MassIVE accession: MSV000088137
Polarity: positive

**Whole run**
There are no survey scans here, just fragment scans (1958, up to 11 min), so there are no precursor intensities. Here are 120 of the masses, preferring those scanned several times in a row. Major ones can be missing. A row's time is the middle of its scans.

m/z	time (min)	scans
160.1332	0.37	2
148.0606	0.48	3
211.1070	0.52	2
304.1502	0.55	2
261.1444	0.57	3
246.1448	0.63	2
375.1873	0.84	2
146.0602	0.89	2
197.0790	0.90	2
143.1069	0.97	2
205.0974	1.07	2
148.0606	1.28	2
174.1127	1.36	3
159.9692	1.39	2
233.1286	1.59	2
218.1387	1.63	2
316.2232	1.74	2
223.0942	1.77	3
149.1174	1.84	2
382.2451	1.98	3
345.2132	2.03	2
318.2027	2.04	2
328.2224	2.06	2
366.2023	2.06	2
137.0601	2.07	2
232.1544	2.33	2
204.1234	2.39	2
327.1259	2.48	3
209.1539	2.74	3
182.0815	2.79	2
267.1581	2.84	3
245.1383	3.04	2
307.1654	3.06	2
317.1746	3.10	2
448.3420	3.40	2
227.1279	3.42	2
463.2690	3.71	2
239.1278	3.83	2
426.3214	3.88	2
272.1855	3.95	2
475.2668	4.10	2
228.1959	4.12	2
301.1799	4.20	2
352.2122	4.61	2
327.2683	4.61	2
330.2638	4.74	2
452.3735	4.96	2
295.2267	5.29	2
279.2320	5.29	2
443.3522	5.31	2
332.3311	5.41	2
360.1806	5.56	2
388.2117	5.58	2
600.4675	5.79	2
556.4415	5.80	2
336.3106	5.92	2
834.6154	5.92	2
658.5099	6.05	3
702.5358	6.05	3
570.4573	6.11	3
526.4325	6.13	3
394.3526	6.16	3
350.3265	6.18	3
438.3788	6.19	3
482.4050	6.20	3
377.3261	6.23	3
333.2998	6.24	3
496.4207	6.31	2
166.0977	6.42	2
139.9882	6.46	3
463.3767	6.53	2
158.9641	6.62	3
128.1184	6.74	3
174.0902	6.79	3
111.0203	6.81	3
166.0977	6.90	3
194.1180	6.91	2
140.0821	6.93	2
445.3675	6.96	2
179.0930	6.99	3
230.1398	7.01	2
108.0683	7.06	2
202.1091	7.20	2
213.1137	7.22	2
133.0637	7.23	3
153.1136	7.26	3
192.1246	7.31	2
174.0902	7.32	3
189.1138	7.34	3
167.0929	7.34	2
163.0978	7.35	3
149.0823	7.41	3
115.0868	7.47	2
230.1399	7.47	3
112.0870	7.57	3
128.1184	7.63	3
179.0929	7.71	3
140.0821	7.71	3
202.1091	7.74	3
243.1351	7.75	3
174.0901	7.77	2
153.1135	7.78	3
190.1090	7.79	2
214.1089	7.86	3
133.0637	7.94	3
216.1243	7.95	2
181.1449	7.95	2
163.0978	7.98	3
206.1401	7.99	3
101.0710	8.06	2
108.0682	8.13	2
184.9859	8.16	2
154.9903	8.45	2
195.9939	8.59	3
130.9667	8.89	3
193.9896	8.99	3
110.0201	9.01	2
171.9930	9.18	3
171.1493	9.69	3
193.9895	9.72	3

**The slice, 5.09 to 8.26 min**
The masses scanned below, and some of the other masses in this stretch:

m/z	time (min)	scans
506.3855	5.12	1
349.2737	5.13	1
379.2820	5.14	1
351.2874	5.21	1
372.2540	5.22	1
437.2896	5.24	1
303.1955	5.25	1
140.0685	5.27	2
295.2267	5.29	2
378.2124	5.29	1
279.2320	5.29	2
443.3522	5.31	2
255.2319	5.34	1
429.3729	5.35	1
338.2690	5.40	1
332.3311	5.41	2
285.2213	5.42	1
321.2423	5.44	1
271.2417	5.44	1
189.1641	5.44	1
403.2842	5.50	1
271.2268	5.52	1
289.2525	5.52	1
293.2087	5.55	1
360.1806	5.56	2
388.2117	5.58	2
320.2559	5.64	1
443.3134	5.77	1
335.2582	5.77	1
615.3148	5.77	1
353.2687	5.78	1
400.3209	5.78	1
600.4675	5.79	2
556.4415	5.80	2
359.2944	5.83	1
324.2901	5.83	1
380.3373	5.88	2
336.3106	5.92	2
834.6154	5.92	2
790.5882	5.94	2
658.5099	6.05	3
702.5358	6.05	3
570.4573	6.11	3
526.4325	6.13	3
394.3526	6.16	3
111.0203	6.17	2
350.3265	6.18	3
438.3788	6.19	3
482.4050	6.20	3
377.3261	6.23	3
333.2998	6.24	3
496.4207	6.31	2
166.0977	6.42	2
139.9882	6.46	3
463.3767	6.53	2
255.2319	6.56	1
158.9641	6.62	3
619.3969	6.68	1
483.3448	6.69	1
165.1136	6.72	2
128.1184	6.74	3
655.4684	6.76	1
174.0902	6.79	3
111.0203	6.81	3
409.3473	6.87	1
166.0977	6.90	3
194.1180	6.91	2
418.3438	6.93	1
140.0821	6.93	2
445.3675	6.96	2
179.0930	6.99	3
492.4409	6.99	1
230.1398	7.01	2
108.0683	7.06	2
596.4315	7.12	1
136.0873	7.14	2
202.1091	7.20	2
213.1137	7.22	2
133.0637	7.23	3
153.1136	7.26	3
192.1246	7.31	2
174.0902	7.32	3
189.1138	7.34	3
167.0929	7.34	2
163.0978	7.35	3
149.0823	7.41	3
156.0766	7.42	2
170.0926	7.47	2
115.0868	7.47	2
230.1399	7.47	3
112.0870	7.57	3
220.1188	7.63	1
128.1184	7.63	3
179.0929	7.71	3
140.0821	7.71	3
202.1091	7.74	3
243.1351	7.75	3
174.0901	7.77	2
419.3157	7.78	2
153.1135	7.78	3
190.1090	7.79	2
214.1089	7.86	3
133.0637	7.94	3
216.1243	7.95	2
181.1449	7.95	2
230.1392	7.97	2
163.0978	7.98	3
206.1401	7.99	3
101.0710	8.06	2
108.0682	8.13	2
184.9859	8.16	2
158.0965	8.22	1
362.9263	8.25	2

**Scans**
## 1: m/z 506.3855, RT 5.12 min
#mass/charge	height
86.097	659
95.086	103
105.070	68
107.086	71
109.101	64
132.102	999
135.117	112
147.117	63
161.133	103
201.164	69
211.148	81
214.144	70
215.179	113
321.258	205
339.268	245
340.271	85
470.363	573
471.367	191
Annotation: [M+H]+ of C30H51NO5; probably leucinodeoxycholic acid, CC(C)CC(NC(=O)CCC(C)C1CCC2C3CCC4CC(O)CCC4(C)C3CC(O)C12C)C(=O)O or a near isomer.
Peak assignments: 86.097 = C5H12N+; 95.086 = C7H11+; 105.070 = C8H9+; 107.086 = C8H11+; 109.101 = C8H13+; 132.102 = C6H14NO2+; 135.117 = C10H15+; 147.117 = C11H15+; 161.133 = C12H17+; 201.164 = C15H21+; 211.148 = C16H19+; 214.144 = C11H20NO3+; 215.179 = C16H23+; 470.363 = C30H48NO3+

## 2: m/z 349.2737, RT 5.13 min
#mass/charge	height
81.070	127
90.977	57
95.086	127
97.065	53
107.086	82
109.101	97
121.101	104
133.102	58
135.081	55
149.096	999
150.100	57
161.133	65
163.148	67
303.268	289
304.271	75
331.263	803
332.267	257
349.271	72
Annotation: Ion formula C22H37O3+; adduct and structure open.
Peak assignments: 81.070 = C6H9+; 95.086 = C7H11+; 97.065 = C6H9O+; 107.086 = C8H11+; 109.101 = C8H13+; 121.101 = C9H13+; 133.102 = C10H13+; 135.081 = C9H11O+; 149.096 = C10H13O+; 161.133 = C12H17+; 163.148 = C12H19+; 303.268 = C21H35O+; 331.263 = C22H35O2+; 349.271 = C22H37O3+ (precursor)

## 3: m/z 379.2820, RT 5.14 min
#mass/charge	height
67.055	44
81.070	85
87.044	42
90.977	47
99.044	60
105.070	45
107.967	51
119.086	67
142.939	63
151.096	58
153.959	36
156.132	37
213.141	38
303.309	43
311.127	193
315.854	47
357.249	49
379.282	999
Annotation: Fragments with one fitting formula: 151.096 C6H15O4+, 119.086 C9H11+, 105.070 C8H9+, 99.044 C5H7O2+, 87.044 C4H7O2+, 81.070 C6H9+, 67.055 C5H7+. No formula scored well. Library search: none.

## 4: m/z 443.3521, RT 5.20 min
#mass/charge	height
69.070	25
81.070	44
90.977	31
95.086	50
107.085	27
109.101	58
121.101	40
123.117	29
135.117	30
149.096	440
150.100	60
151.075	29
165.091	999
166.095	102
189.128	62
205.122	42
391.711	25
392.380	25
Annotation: Ion formula C29H47O3+; adduct and structure open. Class: Prenol lipids.
Peak assignments: 81.070 = C6H9+; 95.086 = C7H11+; 109.101 = C8H13+; 149.096 = C10H13O+; 165.091 = C10H13O2+; 189.128 = C13H17O+; 205.122 = C13H17O2+

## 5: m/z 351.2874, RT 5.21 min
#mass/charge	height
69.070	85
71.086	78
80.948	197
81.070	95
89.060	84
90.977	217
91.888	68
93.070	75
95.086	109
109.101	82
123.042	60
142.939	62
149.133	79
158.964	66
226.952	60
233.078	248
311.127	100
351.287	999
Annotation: Fragments with one fitting formula: 149.133 C11H17+, 109.101 C8H13+, 95.086 C7H11+, 93.070 C7H9+, 89.060 C4H9O2+, 81.070 C6H9+, 71.086 C5H11+, 69.070 C5H9+. Commonly read as 89.060 (polyethylene glycol unit), though other structures fit. No formula scored well. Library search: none.

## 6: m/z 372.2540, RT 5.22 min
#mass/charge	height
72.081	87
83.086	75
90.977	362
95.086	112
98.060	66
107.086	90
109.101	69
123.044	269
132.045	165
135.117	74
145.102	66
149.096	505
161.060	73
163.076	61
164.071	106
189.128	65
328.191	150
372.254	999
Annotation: Ion C23H34NO3+, likely [M+H]+ of C23H33NO3; structure open. This scan alone may not settle the call.
Structure candidates for C23H33NO3 [M+H]+, most likely first: O=C(C=CC=CCCCCCCCCc1ccc(O)c(O)c1)N1CCCC1 (in silico) (14%); not listed (86%)
Peak assignments: 72.081 = C4H10N+; 83.086 = C6H11+; 95.086 = C7H11+; 98.060 = C5H8NO+; 107.086 = C8H11+; 109.101 = C8H13+; 123.044 = C7H7O2+; 132.045 = C8H6NO+; 135.117 = C10H15+; 145.102 = C11H13+; 149.096 = C10H13O+; 161.060 = C10H9O2+; 163.076 = C10H11O2+; 164.071 = C9H10NO2+; 189.128 = C13H17O+; 328.191 = C20H26NO3+; 372.254 = C23H34NO3+ (precursor)

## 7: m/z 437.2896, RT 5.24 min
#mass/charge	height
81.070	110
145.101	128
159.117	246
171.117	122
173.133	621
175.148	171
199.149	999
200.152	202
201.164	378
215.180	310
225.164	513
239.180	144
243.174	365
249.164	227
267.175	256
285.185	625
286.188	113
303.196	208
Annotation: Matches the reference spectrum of Simvastatin acid. Formula C25H40O6, ion [M+H]+, structure CC(C)(CC)C(=O)OC1CC(C)C=C2C=CC(C)C(CCC(O)CC(O)CC(=O)O)C21. (Organic acids and derivatives > Hydroxy acids and derivatives).
Peak assignments: 81.070 = C6H9+; 145.101 = C11H13+; 159.117 = C12H15+; 171.117 = C13H15+; 173.133 = C13H17+; 175.148 = C13H19+; 199.149 = C15H19+; 201.164 = C15H21+; 215.180 = C16H23+; 225.164 = C17H21+; 239.180 = C18H23+; 243.174 = C17H23O+; 303.196 = C19H27O3+

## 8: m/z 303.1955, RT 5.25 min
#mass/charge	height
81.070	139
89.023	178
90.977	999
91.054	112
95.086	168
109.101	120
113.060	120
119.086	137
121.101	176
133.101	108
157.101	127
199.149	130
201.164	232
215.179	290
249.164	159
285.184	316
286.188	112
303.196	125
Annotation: Ion formula C19H27O3+; adduct and structure open.
Peak assignments: 81.070 = C6H9+; 89.023 = C3H5O3+; 91.054 = C7H7+; 95.086 = C7H11+; 109.101 = C8H13+; 113.060 = C6H9O2+; 119.086 = C9H11+; 121.101 = C9H13+; 133.101 = C10H13+; 157.101 = C12H13+; 199.149 = C15H19+; 201.164 = C15H21+; 215.179 = C16H23+; 249.164 = C19H21+; 285.184 = C19H25O2+; 303.196 = C19H27O3+ (precursor)

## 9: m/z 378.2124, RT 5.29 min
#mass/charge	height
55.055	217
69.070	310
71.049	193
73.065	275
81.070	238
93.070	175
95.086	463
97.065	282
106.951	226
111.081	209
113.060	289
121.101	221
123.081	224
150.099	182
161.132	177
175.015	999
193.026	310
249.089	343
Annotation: Tentative composition C17H32NO8+. The call may need more than this one scan.
Peak assignments: 55.055 = C4H7+; 69.070 = C5H9+; 71.049 = C4H7O+; 73.065 = C4H9O+; 81.070 = C6H9+; 93.070 = C7H9+; 95.086 = C7H11+; 97.065 = C6H9O+; 111.081 = C7H11O+; 113.060 = C6H9O2+; 121.101 = C9H13+; 123.081 = C8H11O+; 161.132 = C12H17+

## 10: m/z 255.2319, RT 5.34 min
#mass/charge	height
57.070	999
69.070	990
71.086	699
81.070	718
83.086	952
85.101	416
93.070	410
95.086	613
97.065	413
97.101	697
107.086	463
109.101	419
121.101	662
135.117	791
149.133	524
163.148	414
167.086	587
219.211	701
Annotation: Ion formula C16H31O2+; adduct and structure open. Class: Fatty Acyls.
Peak assignments: 57.070 = C4H9+; 69.070 = C5H9+; 71.086 = C5H11+; 81.070 = C6H9+; 83.086 = C6H11+; 85.101 = C6H13+; 93.070 = C7H9+; 95.086 = C7H11+; 97.065 = C6H9O+; 97.101 = C7H13+; 107.086 = C8H11+; 109.101 = C8H13+; 121.101 = C9H13+; 135.117 = C10H15+; 219.211 = C16H27+

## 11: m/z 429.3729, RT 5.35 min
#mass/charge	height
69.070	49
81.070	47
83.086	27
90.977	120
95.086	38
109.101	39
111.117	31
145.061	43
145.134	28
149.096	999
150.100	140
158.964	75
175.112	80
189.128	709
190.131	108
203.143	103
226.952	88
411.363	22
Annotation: Ion formula C29H49O2+; adduct and structure open.
Structure candidates for C29H48O2 [M+H]+, most likely first: CC(C)=CCCC(C)CCCC(C)CCCC1(C)CCc2c(C)c(O)c(C)c(C)c2O1 (9%); Cc1cc(C)c2c(c1C)OC(C)(CCCC(C)CCCC(C)CCCC1(C)CO1)CC2 (in silico) (6%); Cc1cc(C)c2c(c1C)OC(C)(CCCC(C)CCCC(C)CCCC(C)C=O)CC2 (in silico) (4%); not listed (81%)
Peak assignments: 69.070 = C5H9+; 81.070 = C6H9+; 149.096 = C10H13O+; 175.112 = C12H15O+; 189.128 = C13H17O+; 203.143 = C14H19O+

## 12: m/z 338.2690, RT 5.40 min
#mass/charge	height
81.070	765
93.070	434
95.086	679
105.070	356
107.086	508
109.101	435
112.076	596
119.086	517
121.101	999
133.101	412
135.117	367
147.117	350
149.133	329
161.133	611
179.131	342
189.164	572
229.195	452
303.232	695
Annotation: Ion formula C20H36NO3+; adduct and structure open.
Peak assignments: 81.070 = C6H9+; 93.070 = C7H9+; 95.086 = C7H11+; 105.070 = C8H9+; 107.086 = C8H11+; 109.101 = C8H13+; 119.086 = C9H11+; 121.101 = C9H13+; 133.101 = C10H13+; 135.117 = C10H15+; 147.117 = C11H15+; 149.133 = C11H17+; 161.133 = C12H17+; 179.131 = C11H17NO+•; 189.164 = C14H21+; 229.195 = C17H25+; 303.232 = C20H31O2+

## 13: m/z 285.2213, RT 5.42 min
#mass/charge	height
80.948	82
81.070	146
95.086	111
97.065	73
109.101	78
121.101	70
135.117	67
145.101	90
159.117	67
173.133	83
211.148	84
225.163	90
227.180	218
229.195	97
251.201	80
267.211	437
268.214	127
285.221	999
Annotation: Ion formula C20H29O+; adduct and structure open.
Peak assignments: 81.070 = C6H9+; 95.086 = C7H11+; 97.065 = C6H9O+; 109.101 = C8H13+; 121.101 = C9H13+; 135.117 = C10H15+; 145.101 = C11H13+; 159.117 = C12H15+; 173.133 = C13H17+; 211.148 = C16H19+; 225.163 = C17H21+; 227.180 = C17H23+; 229.195 = C17H25+; 267.211 = C20H27+; 285.221 = C20H29O+ (precursor)

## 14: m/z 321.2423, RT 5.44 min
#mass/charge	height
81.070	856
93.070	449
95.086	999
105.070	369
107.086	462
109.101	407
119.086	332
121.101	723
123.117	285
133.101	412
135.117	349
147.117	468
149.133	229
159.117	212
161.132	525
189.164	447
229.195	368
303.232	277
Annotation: Ion C20H33O3+, likely [M+H]+ of C20H32O3; structure open.
Peak assignments: 81.070 = C6H9+; 93.070 = C7H9+; 95.086 = C7H11+; 105.070 = C8H9+; 107.086 = C8H11+; 109.101 = C8H13+; 119.086 = C9H11+; 121.101 = C9H13+; 123.117 = C9H15+; 133.101 = C10H13+; 135.117 = C10H15+; 147.117 = C11H15+; 149.133 = C11H17+; 159.117 = C12H15+; 161.132 = C12H17+; 189.164 = C14H21+; 229.195 = C17H25+; 303.232 = C20H31O2+

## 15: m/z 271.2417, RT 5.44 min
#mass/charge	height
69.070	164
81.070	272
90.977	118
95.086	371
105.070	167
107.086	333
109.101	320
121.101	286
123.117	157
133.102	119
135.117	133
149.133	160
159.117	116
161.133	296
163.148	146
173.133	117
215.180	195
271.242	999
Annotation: Ion formula C20H31+; adduct and structure open.
Peak assignments: 69.070 = C5H9+; 81.070 = C6H9+; 95.086 = C7H11+; 105.070 = C8H9+; 107.086 = C8H11+; 109.101 = C8H13+; 121.101 = C9H13+; 123.117 = C9H15+; 133.102 = C10H13+; 135.117 = C10H15+; 149.133 = C11H17+; 159.117 = C12H15+; 161.133 = C12H17+; 163.148 = C12H19+; 173.133 = C13H17+; 215.180 = C16H23+; 271.242 = C20H31+ (precursor)

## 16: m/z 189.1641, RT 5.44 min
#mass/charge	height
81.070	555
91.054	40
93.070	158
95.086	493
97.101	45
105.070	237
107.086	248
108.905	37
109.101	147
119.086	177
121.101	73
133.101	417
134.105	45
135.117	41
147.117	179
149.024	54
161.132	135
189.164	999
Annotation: Ion formula C14H21+; adduct and structure open.
Peak assignments: 81.070 = C6H9+; 91.054 = C7H7+; 93.070 = C7H9+; 95.086 = C7H11+; 97.101 = C7H13+; 105.070 = C8H9+; 107.086 = C8H11+; 109.101 = C8H13+; 119.086 = C9H11+; 121.101 = C9H13+; 133.101 = C10H13+; 135.117 = C10H15+; 147.117 = C11H15+; 161.132 = C12H17+; 189.164 = C14H21+ (precursor)

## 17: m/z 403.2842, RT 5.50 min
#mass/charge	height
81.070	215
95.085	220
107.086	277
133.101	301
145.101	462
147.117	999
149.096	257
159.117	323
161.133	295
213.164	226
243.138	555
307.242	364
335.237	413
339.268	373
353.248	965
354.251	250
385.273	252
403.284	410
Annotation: Level 3: related to the [M+H-H2O]+ ion of 3-alpha-7-beta-12-keto, CC(CCC(=O)O)C1CCC2C3C(O)CC4CC(O)CCC4(C)C3CC(=O)C12C, with +CH2 (+14.0157 Da). Ion formula C25H39O4+. The link is tentative.
Peak assignments: 107.086 = C8H11+; 133.101 = C10H13+; 145.101 = C11H13+; 147.117 = C11H15+; 159.117 = C12H15+; 161.133 = C12H17+; 213.164 = C16H21+; 243.138 = C16H19O2+; 307.242 = C23H31+; 335.237 = C24H31O+; 339.268 = C24H35O+; 353.248 = C24H33O2+; 385.273 = C25H37O3+; 403.284 = C25H39O4+ (precursor)

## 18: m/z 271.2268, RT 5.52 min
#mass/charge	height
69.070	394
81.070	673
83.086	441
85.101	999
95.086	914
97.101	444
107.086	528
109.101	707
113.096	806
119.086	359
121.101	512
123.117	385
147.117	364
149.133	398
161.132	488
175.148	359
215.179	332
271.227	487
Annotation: Level 3: related to FA 18:1;O2, with -C2H4O (-44.0262 Da). That gives C16H30O3 ([M+H]+). The link is tentative.
Peak assignments: 69.070 = C5H9+; 81.070 = C6H9+; 83.086 = C6H11+; 85.101 = C6H13+; 95.086 = C7H11+; 97.101 = C7H13+; 107.086 = C8H11+; 109.101 = C8H13+; 113.096 = C7H13O+; 119.086 = C9H11+; 121.101 = C9H13+; 123.117 = C9H15+; 147.117 = C11H15+; 149.133 = C11H17+; 271.227 = C16H31O3+ (precursor)

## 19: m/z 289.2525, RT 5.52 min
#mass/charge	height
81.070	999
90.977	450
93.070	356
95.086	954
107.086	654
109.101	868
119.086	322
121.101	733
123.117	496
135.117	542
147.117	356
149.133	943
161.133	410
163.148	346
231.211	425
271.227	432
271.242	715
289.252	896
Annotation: Ion formula C20H33O+; adduct and structure open.
Peak assignments: 81.070 = C6H9+; 93.070 = C7H9+; 95.086 = C7H11+; 107.086 = C8H11+; 109.101 = C8H13+; 119.086 = C9H11+; 121.101 = C9H13+; 123.117 = C9H15+; 135.117 = C10H15+; 147.117 = C11H15+; 149.133 = C11H17+; 161.133 = C12H17+; 163.148 = C12H19+; 231.211 = C17H27+; 271.242 = C20H31+; 289.252 = C20H33O+ (precursor)

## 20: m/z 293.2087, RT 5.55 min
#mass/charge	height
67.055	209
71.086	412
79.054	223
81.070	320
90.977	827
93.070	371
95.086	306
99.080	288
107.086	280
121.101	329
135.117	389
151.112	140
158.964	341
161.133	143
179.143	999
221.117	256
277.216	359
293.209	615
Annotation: Comes out with scan 18, and together they fit one molecule, C16H30O3, as [M+H]+ there and [M+Na]+ here. So this ion is probably C16H30NaO3+.
Peak assignments: 67.055 = C5H7+; 71.086 = C5H11+; 79.054 = C6H7+; 81.070 = C6H9+; 93.070 = C7H9+; 95.086 = C7H11+; 99.080 = C6H11O+; 107.086 = C8H11+; 121.101 = C9H13+; 135.117 = C10H15+; 151.112 = C10H15O+; 161.133 = C12H17+; 179.143 = C12H19O+; 293.209 = C16H30NaO3+ (precursor)

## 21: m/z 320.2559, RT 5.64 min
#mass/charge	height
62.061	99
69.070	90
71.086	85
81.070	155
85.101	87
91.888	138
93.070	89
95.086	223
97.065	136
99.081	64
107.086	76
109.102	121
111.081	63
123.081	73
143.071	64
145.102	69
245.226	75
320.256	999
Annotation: Tentative composition C18H35NNaO2+. Another ion of the same compound would help confirm this.
Peak assignments: 62.061 = C2H8NO+; 69.070 = C5H9+; 71.086 = C5H11+; 81.070 = C6H9+; 85.101 = C6H13+; 93.070 = C7H9+; 95.086 = C7H11+; 97.065 = C6H9O+; 99.081 = C6H11O+; 107.086 = C8H11+; 109.102 = C8H13+; 111.081 = C7H11O+; 123.081 = C8H11O+; 145.102 = C11H13+; 245.226 = C18H29+; 320.256 = C18H35NNaO2+ (precursor)

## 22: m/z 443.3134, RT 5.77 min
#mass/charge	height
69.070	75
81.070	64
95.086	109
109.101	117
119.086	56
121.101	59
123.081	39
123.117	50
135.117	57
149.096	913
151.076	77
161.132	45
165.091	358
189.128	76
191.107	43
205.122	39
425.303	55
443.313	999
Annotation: Tentative composition C26H44NaO4+.
Structure candidates for C26H44O4 [M+Na]+, most likely first: CC(CCO)CCCC(C)(C)C1=CC(=O)C(C(C)(C)CCCC(C)CCO)=CC1=O (11%); not listed (89%)
Peak assignments: 69.070 = C5H9+; 81.070 = C6H9+; 95.086 = C7H11+; 109.101 = C8H13+; 119.086 = C9H11+; 121.101 = C9H13+; 123.081 = C8H11O+; 123.117 = C9H15+; 135.117 = C10H15+; 149.096 = C10H13O+; 151.076 = C9H11O2+; 161.132 = C12H17+; 165.091 = C10H13O2+; 189.128 = C13H17O+; 191.107 = C12H15O2+; 205.122 = C13H17O2+; 425.303 = C26H42NaO3+; 443.313 = C26H44NaO4+ (precursor)

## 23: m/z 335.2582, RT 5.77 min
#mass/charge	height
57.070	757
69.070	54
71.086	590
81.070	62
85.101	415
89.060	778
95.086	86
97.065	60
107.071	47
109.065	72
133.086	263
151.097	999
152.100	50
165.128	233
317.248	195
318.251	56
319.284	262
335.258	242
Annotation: Ion formula C21H35O3+; adduct and structure open.
Peak assignments: 57.070 = C4H9+; 69.070 = C5H9+; 71.086 = C5H11+; 81.070 = C6H9+; 85.101 = C6H13+; 95.086 = C7H11+; 97.065 = C6H9O+; 107.071 = C4H11O3+; 109.065 = C7H9O+; 165.128 = C11H17O+; 317.248 = C21H33O2+; 335.258 = C21H35O3+ (precursor)

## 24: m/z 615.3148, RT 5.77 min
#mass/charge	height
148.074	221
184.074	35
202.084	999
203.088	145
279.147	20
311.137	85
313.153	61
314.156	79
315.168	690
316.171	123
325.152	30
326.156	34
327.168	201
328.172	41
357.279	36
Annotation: Ion C33H44N4NaO6+, likely [M+Na]+ of C33H44N4O6; structure open. Class: Tetrapyrroles and derivatives.
Structure candidates for C33H44N4O6 [M+Na]+, most likely first: C=CC1=C(C)C(Cc2[nH]c(CC3=C(CCC(=O)O)C(C)C(=CC4NC(=O)C(C)C4CC)N3)c(CCC(=O)O)c2C)NC1=O (14%); not listed (86%)
Peak assignments: 148.074 = C7H11NNaO+; 202.084 = C10H13NNaO2+; 311.137 = C16H20N2NaO3+; 313.153 = C16H22N2NaO3+; 315.168 = C16H24N2NaO3+; 327.168 = C17H24N2NaO3+

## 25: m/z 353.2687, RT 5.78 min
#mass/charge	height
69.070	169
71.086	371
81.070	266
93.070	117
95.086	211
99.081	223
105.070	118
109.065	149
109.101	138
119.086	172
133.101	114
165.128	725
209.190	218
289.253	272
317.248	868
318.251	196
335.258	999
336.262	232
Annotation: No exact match. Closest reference: FA 18:2;O ([M+H]+ 297.2424), shifted by +56.0262 (+C3H4O). So [M+H]+ of C21H36O4. The scaffold is a hypothesis.
Peak assignments: 69.070 = C5H9+; 71.086 = C5H11+; 81.070 = C6H9+; 93.070 = C7H9+; 95.086 = C7H11+; 99.081 = C6H11O+; 105.070 = C8H9+; 109.101 = C8H13+; 119.086 = C9H11+; 133.101 = C10H13+; 165.128 = C11H17O+; 289.253 = C20H33O+; 317.248 = C21H33O2+; 335.258 = C21H35O3+

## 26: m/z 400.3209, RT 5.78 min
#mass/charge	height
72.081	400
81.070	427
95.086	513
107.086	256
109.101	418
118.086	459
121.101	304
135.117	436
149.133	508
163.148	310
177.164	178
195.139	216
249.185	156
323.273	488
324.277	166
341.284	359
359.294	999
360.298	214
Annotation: Ion formula C26H42NO2+; adduct and structure open.
Peak assignments: 72.081 = C4H10N+; 81.070 = C6H9+; 95.086 = C7H11+; 107.086 = C8H11+; 109.101 = C8H13+; 118.086 = C5H12NO2+; 121.101 = C9H13+; 135.117 = C10H15+; 149.133 = C11H17+; 163.148 = C12H19+; 177.164 = C13H21+; 195.139 = C12H19O2+; 249.185 = C16H25O2+; 323.273 = C24H35+; 341.284 = C24H37O+; 359.294 = C24H39O2+

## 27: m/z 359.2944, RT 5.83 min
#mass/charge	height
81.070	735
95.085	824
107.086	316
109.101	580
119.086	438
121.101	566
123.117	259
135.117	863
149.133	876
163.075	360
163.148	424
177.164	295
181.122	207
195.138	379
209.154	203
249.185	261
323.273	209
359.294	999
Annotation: Ion formula C24H39O2+; adduct and structure open. Class: Steroids and steroid derivatives.
Peak assignments: 81.070 = C6H9+; 95.085 = C7H11+; 107.086 = C8H11+; 109.101 = C8H13+; 119.086 = C9H11+; 121.101 = C9H13+; 123.117 = C9H15+; 135.117 = C10H15+; 149.133 = C11H17+; 163.075 = C10H11O2+; 163.148 = C12H19+; 177.164 = C13H21+; 181.122 = C11H17O2+; 195.138 = C12H19O2+; 209.154 = C13H21O2+; 249.185 = C16H25O2+; 323.273 = C24H35+; 359.294 = C24H39O2+ (precursor)

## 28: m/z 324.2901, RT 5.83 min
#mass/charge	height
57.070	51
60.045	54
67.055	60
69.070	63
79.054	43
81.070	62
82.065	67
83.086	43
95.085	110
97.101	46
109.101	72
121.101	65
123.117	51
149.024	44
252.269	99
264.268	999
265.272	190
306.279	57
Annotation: Ion formula C20H38NO2+; adduct and structure open.
Peak assignments: 57.070 = C4H9+; 60.045 = C2H6NO+; 67.055 = C5H7+; 69.070 = C5H9+; 79.054 = C6H7+; 81.070 = C6H9+; 82.065 = C5H8N+; 83.086 = C6H11+; 95.085 = C7H11+; 97.101 = C7H13+; 109.101 = C8H13+; 121.101 = C9H13+; 123.117 = C9H15+; 252.269 = C17H34N+; 264.268 = C18H34N+; 306.279 = C20H36NO+

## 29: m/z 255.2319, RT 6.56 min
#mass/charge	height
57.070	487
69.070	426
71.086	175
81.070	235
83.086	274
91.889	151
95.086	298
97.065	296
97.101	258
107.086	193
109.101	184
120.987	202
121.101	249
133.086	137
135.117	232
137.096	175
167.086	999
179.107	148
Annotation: Ion formula C16H31O2+; adduct and structure open.
Peak assignments: 57.070 = C4H9+; 69.070 = C5H9+; 71.086 = C5H11+; 81.070 = C6H9+; 83.086 = C6H11+; 95.086 = C7H11+; 97.065 = C6H9O+; 97.101 = C7H13+; 107.086 = C8H11+; 109.101 = C8H13+; 121.101 = C9H13+; 135.117 = C10H15+; 137.096 = C9H13O+

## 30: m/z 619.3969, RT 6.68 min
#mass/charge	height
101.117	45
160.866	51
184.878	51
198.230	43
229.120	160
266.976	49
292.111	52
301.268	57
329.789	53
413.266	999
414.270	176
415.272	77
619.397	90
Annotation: Ion C37H56NaO6+, likely [M+Na]+ of C37H56O6; structure open. Another ion of the same compound would help confirm this.
Peak assignments: 229.120 = C13H18NaO2+; 413.266 = C24H38NaO4+; 619.397 = C37H56NaO6+ (precursor)

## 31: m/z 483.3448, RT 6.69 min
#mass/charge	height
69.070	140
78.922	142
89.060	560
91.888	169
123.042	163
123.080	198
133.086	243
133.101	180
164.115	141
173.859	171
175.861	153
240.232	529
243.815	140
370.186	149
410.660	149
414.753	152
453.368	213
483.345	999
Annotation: Fragments with one fitting formula: 133.101 C10H13+, 133.086 C6H13O3+, 123.080 C8H11O+, 89.060 C4H9O2+, 69.070 C5H9+. Commonly read as 133.086 (polyethylene glycol unit), 89.060 (polyethylene glycol unit), though other structures fit. No formula scored well. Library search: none.

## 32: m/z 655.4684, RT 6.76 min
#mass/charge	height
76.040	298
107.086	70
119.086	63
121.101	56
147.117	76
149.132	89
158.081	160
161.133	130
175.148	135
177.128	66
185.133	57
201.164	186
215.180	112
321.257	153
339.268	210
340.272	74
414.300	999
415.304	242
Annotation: Ion C39H63N2O6+, likely [M+NH4]+ of C39H59NO6; structure open.
Structure candidates for C39H59NO6 [M+NH4]+, most likely first: CC(C)Cc1ccc(C(C)C(=O)OC2CCC3(C)C(C2)CC(O)C2C3CCC3(C)C(C(C)CCC(=O)NCC(=O)O)CCC23)cc1 (in silico) (10%); CC(C)Cc1ccc(C(C)C(=O)OC2CC3CC(O)CCC3(C)C3CCC4(C)C(C(C)CCC(=O)NCC(=O)O)CCC4C23)cc1 (in silico) (4%); not listed (86%)
Peak assignments: 76.040 = C2H6NO2+; 107.086 = C8H11+; 119.086 = C9H11+; 121.101 = C9H13+; 147.117 = C11H15+; 149.132 = C11H17+; 158.081 = C7H12NO3+; 161.133 = C12H17+; 175.148 = C13H19+; 177.128 = C12H17O+; 185.133 = C14H17+; 201.164 = C15H21+; 215.180 = C16H23+; 321.257 = C24H33+; 339.268 = C24H35O+; 414.300 = C26H40NO3+

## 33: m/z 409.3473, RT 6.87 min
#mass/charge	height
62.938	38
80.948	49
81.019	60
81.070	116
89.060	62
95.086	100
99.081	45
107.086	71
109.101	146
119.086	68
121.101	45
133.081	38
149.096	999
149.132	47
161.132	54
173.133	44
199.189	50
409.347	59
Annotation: Ion C29H45O+, likely [M+H]+ of C29H44O; structure open.
Structure candidates for C29H44O [M+H]+, most likely first: CC(C)=CCCC(C)=CCCC(C)=CCCC1(C)CCc2cc(C)c(C)c(C)c2O1 (9%); CC(C)=CCCC(C)=CCCC(C)=CCCC1(C)CCc2c(C)c(C)cc(C)c2O1 (8%); CC(C)=CCCC(C)=CCCC(C)=CCCC1CCc2c(C)c(C)c(C)c(C)c2O1 (7%); CC(C)=CCCC(C)=CCCC(C)=CCCC1(C)CCc2c(C)cc(C)c(C)c2O1 (in silico) (6%); CC(C)=CCCC(C)=CCCCC(C)=CCCC1(C)CCc2cc(C)cc(C)c2O1 (4%); not listed (66%)
Peak assignments: 81.070 = C6H9+; 95.086 = C7H11+; 99.081 = C6H11O+; 107.086 = C8H11+; 109.101 = C8H13+; 119.086 = C9H11+; 121.101 = C9H13+; 149.096 = C10H13O+; 149.132 = C11H17+; 161.132 = C12H17+; 173.133 = C13H17+; 409.347 = C29H45O+ (precursor)

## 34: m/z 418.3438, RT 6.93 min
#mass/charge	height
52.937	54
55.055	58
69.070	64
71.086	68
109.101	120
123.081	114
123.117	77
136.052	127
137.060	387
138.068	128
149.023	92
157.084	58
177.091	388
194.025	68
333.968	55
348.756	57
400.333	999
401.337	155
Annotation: Precursor loses H2O to 400.333. Fragments with one fitting formula: 137.060 C8H9O2+, 123.117 C9H15+, 123.081 C8H11O+, 109.101 C8H13+, 71.086 C5H11+, 69.070 C5H9+, 55.055 C4H7+. Ranked ion formulas (unconfirmed): C25H44N3O2+, score 0.15; C23H49NO3P+, score 0.13. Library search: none.

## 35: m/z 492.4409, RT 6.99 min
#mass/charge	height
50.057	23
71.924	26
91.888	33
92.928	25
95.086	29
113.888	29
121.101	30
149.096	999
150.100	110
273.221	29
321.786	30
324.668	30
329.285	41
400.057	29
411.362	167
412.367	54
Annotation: Ranked ion formulas (unconfirmed): C31H58NO3+, score 0.55. Under C31H58NO3+: assigned product ions: 411.362 C29H47O+, 149.096 C10H13O+. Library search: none.

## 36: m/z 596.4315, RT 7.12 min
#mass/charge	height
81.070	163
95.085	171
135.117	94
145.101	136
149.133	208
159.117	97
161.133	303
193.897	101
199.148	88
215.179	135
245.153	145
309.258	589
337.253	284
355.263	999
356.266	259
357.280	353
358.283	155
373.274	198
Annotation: Ion C37H58NO5+, likely [M+NH4]+ of C37H54O5; structure open.
Structure candidates for C37H54O5 [M+NH4]+, most likely first: CC(C)Cc1ccc(C(C)C(=O)OC2CCC3(C)C(CCC4C3CC(=O)C3(C)C(C(C)CCC(=O)O)CCC43)C2)cc1 (in silico) (18%); not listed (82%)
Peak assignments: 81.070 = C6H9+; 95.085 = C7H11+; 135.117 = C10H15+; 145.101 = C11H13+; 149.133 = C11H17+; 159.117 = C12H15+; 161.133 = C12H17+; 199.148 = C15H19+; 215.179 = C16H23+; 245.153 = C16H21O2+; 309.258 = C23H33+; 337.253 = C24H33O+; 355.263 = C24H35O2+; 357.280 = C24H37O2+; 373.274 = C24H37O3+

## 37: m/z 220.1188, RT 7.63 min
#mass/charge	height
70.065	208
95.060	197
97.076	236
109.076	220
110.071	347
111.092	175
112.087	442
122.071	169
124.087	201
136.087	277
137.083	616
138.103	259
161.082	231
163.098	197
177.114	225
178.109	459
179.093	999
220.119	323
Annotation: Tentative composition C10H14N5O+.
Peak assignments: 70.065 = C4H8N+; 95.060 = C5H7N2+; 97.076 = C5H9N2+; 109.076 = C6H9N2+; 110.071 = C5H8N3+; 111.092 = C6H11N2+; 112.087 = C5H10N3+; 122.071 = C6H8N3+; 124.087 = C6H10N3+; 136.087 = C7H10N3+; 137.083 = C6H9N4+; 138.103 = C7H12N3+; 161.082 = C8H9N4+; 163.098 = C8H11N4+; 178.109 = C8H12N5+; 179.093 = C8H11N4O+; 220.119 = C10H14N5O+ (precursor)

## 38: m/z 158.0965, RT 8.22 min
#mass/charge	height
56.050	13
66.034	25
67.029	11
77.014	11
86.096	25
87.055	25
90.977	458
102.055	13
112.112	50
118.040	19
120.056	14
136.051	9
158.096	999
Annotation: Tentative composition C11H12N+. The call may need more than this one scan.

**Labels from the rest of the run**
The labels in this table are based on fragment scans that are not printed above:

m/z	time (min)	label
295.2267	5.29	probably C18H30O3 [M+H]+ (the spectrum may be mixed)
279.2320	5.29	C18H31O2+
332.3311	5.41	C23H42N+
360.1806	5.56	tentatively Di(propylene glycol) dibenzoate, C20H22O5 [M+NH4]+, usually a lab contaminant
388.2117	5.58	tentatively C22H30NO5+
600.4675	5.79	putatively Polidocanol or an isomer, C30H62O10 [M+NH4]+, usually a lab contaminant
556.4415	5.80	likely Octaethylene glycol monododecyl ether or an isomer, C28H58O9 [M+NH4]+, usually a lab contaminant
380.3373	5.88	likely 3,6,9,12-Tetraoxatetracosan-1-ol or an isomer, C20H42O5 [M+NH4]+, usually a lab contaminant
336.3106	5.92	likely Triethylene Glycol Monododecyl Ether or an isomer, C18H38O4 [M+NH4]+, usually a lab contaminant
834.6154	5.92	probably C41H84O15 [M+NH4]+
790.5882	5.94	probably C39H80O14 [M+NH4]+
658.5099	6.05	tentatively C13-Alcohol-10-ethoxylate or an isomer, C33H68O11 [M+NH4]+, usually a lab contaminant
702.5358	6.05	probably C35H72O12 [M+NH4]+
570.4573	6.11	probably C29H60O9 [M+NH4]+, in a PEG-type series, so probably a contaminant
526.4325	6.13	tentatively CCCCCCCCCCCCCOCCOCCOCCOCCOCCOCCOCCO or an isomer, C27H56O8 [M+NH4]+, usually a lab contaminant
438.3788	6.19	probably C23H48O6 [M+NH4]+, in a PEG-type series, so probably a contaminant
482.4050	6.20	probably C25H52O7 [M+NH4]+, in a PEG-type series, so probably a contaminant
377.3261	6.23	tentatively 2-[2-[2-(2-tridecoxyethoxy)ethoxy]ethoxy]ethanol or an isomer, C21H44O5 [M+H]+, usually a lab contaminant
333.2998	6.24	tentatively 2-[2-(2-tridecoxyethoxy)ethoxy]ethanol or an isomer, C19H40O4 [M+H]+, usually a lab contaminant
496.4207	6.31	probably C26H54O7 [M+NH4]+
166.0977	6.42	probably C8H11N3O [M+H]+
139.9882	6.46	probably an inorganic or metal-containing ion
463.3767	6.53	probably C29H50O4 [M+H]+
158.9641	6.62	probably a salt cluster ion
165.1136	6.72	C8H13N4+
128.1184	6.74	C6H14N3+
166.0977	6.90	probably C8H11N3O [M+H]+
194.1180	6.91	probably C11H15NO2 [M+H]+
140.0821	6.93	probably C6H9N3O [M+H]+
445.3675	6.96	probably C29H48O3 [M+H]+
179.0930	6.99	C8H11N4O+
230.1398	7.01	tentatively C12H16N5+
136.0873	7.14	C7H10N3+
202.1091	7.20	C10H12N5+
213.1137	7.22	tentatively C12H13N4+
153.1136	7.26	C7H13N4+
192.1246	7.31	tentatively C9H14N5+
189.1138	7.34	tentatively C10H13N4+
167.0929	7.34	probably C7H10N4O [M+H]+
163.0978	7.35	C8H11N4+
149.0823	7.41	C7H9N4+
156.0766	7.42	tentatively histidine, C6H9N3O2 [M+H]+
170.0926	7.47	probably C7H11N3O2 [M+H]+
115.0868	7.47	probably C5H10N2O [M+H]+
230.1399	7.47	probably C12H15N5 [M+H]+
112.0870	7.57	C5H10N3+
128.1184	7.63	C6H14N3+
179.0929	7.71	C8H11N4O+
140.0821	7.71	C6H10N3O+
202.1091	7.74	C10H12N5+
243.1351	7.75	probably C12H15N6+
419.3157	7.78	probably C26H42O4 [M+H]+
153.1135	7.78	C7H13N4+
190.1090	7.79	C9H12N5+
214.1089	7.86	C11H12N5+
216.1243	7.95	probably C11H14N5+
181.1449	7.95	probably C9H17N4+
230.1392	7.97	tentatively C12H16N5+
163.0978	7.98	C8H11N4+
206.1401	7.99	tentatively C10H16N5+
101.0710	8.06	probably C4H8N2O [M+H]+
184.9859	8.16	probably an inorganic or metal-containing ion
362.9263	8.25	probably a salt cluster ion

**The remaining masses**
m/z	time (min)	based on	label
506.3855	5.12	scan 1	likely leucinodeoxycholic acid or an isomer, C30H51NO5 [M+H]+
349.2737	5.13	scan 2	C22H37O3+
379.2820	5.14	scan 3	unlabelled
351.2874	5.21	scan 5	unlabelled
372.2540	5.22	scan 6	probably C23H33NO3 [M+H]+
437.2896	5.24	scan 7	putatively Simvastatin acid, C25H40O6 [M+H]+
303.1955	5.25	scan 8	C19H27O3+
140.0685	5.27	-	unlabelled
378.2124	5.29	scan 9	tentatively C17H32NO8+
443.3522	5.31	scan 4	C29H47O3+
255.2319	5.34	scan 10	C16H31O2+
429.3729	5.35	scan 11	C29H49O2+
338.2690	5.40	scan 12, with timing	probably [M+NH4]+ of the molecule that gives 321.2423 (C20H32O3)
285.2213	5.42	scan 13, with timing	probably [M+H-2H2O]+ of the molecule that gives 321.2423 (C20H32O3)
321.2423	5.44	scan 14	probably C20H32O3 [M+H]+
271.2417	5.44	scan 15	C20H31+
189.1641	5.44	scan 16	C14H21+
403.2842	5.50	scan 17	C25H39O4+
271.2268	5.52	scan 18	probably C16H30O3 [M+H]+
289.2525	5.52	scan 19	C20H33O+
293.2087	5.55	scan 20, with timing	probably [M+Na]+ of the molecule that gives 271.2268 (C16H30O3)
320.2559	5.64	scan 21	tentatively C18H35NNaO2+
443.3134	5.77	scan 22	tentatively C26H44NaO4+
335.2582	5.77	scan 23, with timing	probably [M+H-H2O]+ of the molecule that gives 353.2687 (C21H36O4)
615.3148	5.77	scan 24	probably C33H44N4O6 [M+Na]+
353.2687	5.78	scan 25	probably C21H36O4 [M+H]+
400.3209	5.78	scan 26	C26H42NO2+
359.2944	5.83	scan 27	C24H39O2+
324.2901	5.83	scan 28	C20H38NO2+
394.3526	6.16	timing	probably [M+NH4]+ of the molecule that gives 377.3261 (C21H44O5), usually a lab contaminant
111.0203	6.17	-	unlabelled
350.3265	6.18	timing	probably [M+NH4]+ of the molecule that gives 333.2998 (tentatively 2-[2-(2-tridecoxyethoxy)ethoxy]ethanol or an isomer), usually a lab contaminant
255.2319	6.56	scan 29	C16H31O2+
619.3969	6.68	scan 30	probably C37H56O6 [M+Na]+
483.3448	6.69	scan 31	unlabelled
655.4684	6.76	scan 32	probably C39H59NO6 [M+NH4]+
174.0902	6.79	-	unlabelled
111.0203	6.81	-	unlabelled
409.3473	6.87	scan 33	probably C29H44O [M+H]+
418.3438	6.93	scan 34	unlabelled
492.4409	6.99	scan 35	unlabelled
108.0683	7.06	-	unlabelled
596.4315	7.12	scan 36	probably C37H54O5 [M+NH4]+
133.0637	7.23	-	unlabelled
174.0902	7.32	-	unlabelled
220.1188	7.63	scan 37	tentatively C10H14N5O+
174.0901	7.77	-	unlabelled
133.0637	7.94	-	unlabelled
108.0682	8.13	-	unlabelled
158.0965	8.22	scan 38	tentatively C11H12N+

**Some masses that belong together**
- At 5.44 min, 3 masses probably come from one molecule, C20H32O3: 321.2423 [M+H]+, 338.2690 [M+NH4]+ and 285.2213 [M+H-2H2O]+.
- At 5.52 min, 2 masses probably come from one molecule, C16H30O3: 271.2268 [M+H]+ and 293.2087 [M+Na]+.
- At 5.78 min, 2 masses probably come from one molecule, C21H36O4: 353.2687 [M+H]+ and 335.2582 [M+H-H2O]+.
- At 6.23 min, 2 masses probably come from one molecule, tentatively 2-[2-[2-(2-tridecoxyethoxy)ethoxy]ethoxy]ethanol or an isomer (C21H44O5), usually a lab contaminant: 377.3261 [M+H]+ and 394.3526 [M+NH4]+.
- At 6.24 min, 2 masses probably come from one molecule, tentatively 2-[2-(2-tridecoxyethoxy)ethoxy]ethanol or an isomer (C19H40O4), usually a lab contaminant: 333.2998 [M+H]+ and 350.3265 [M+NH4]+.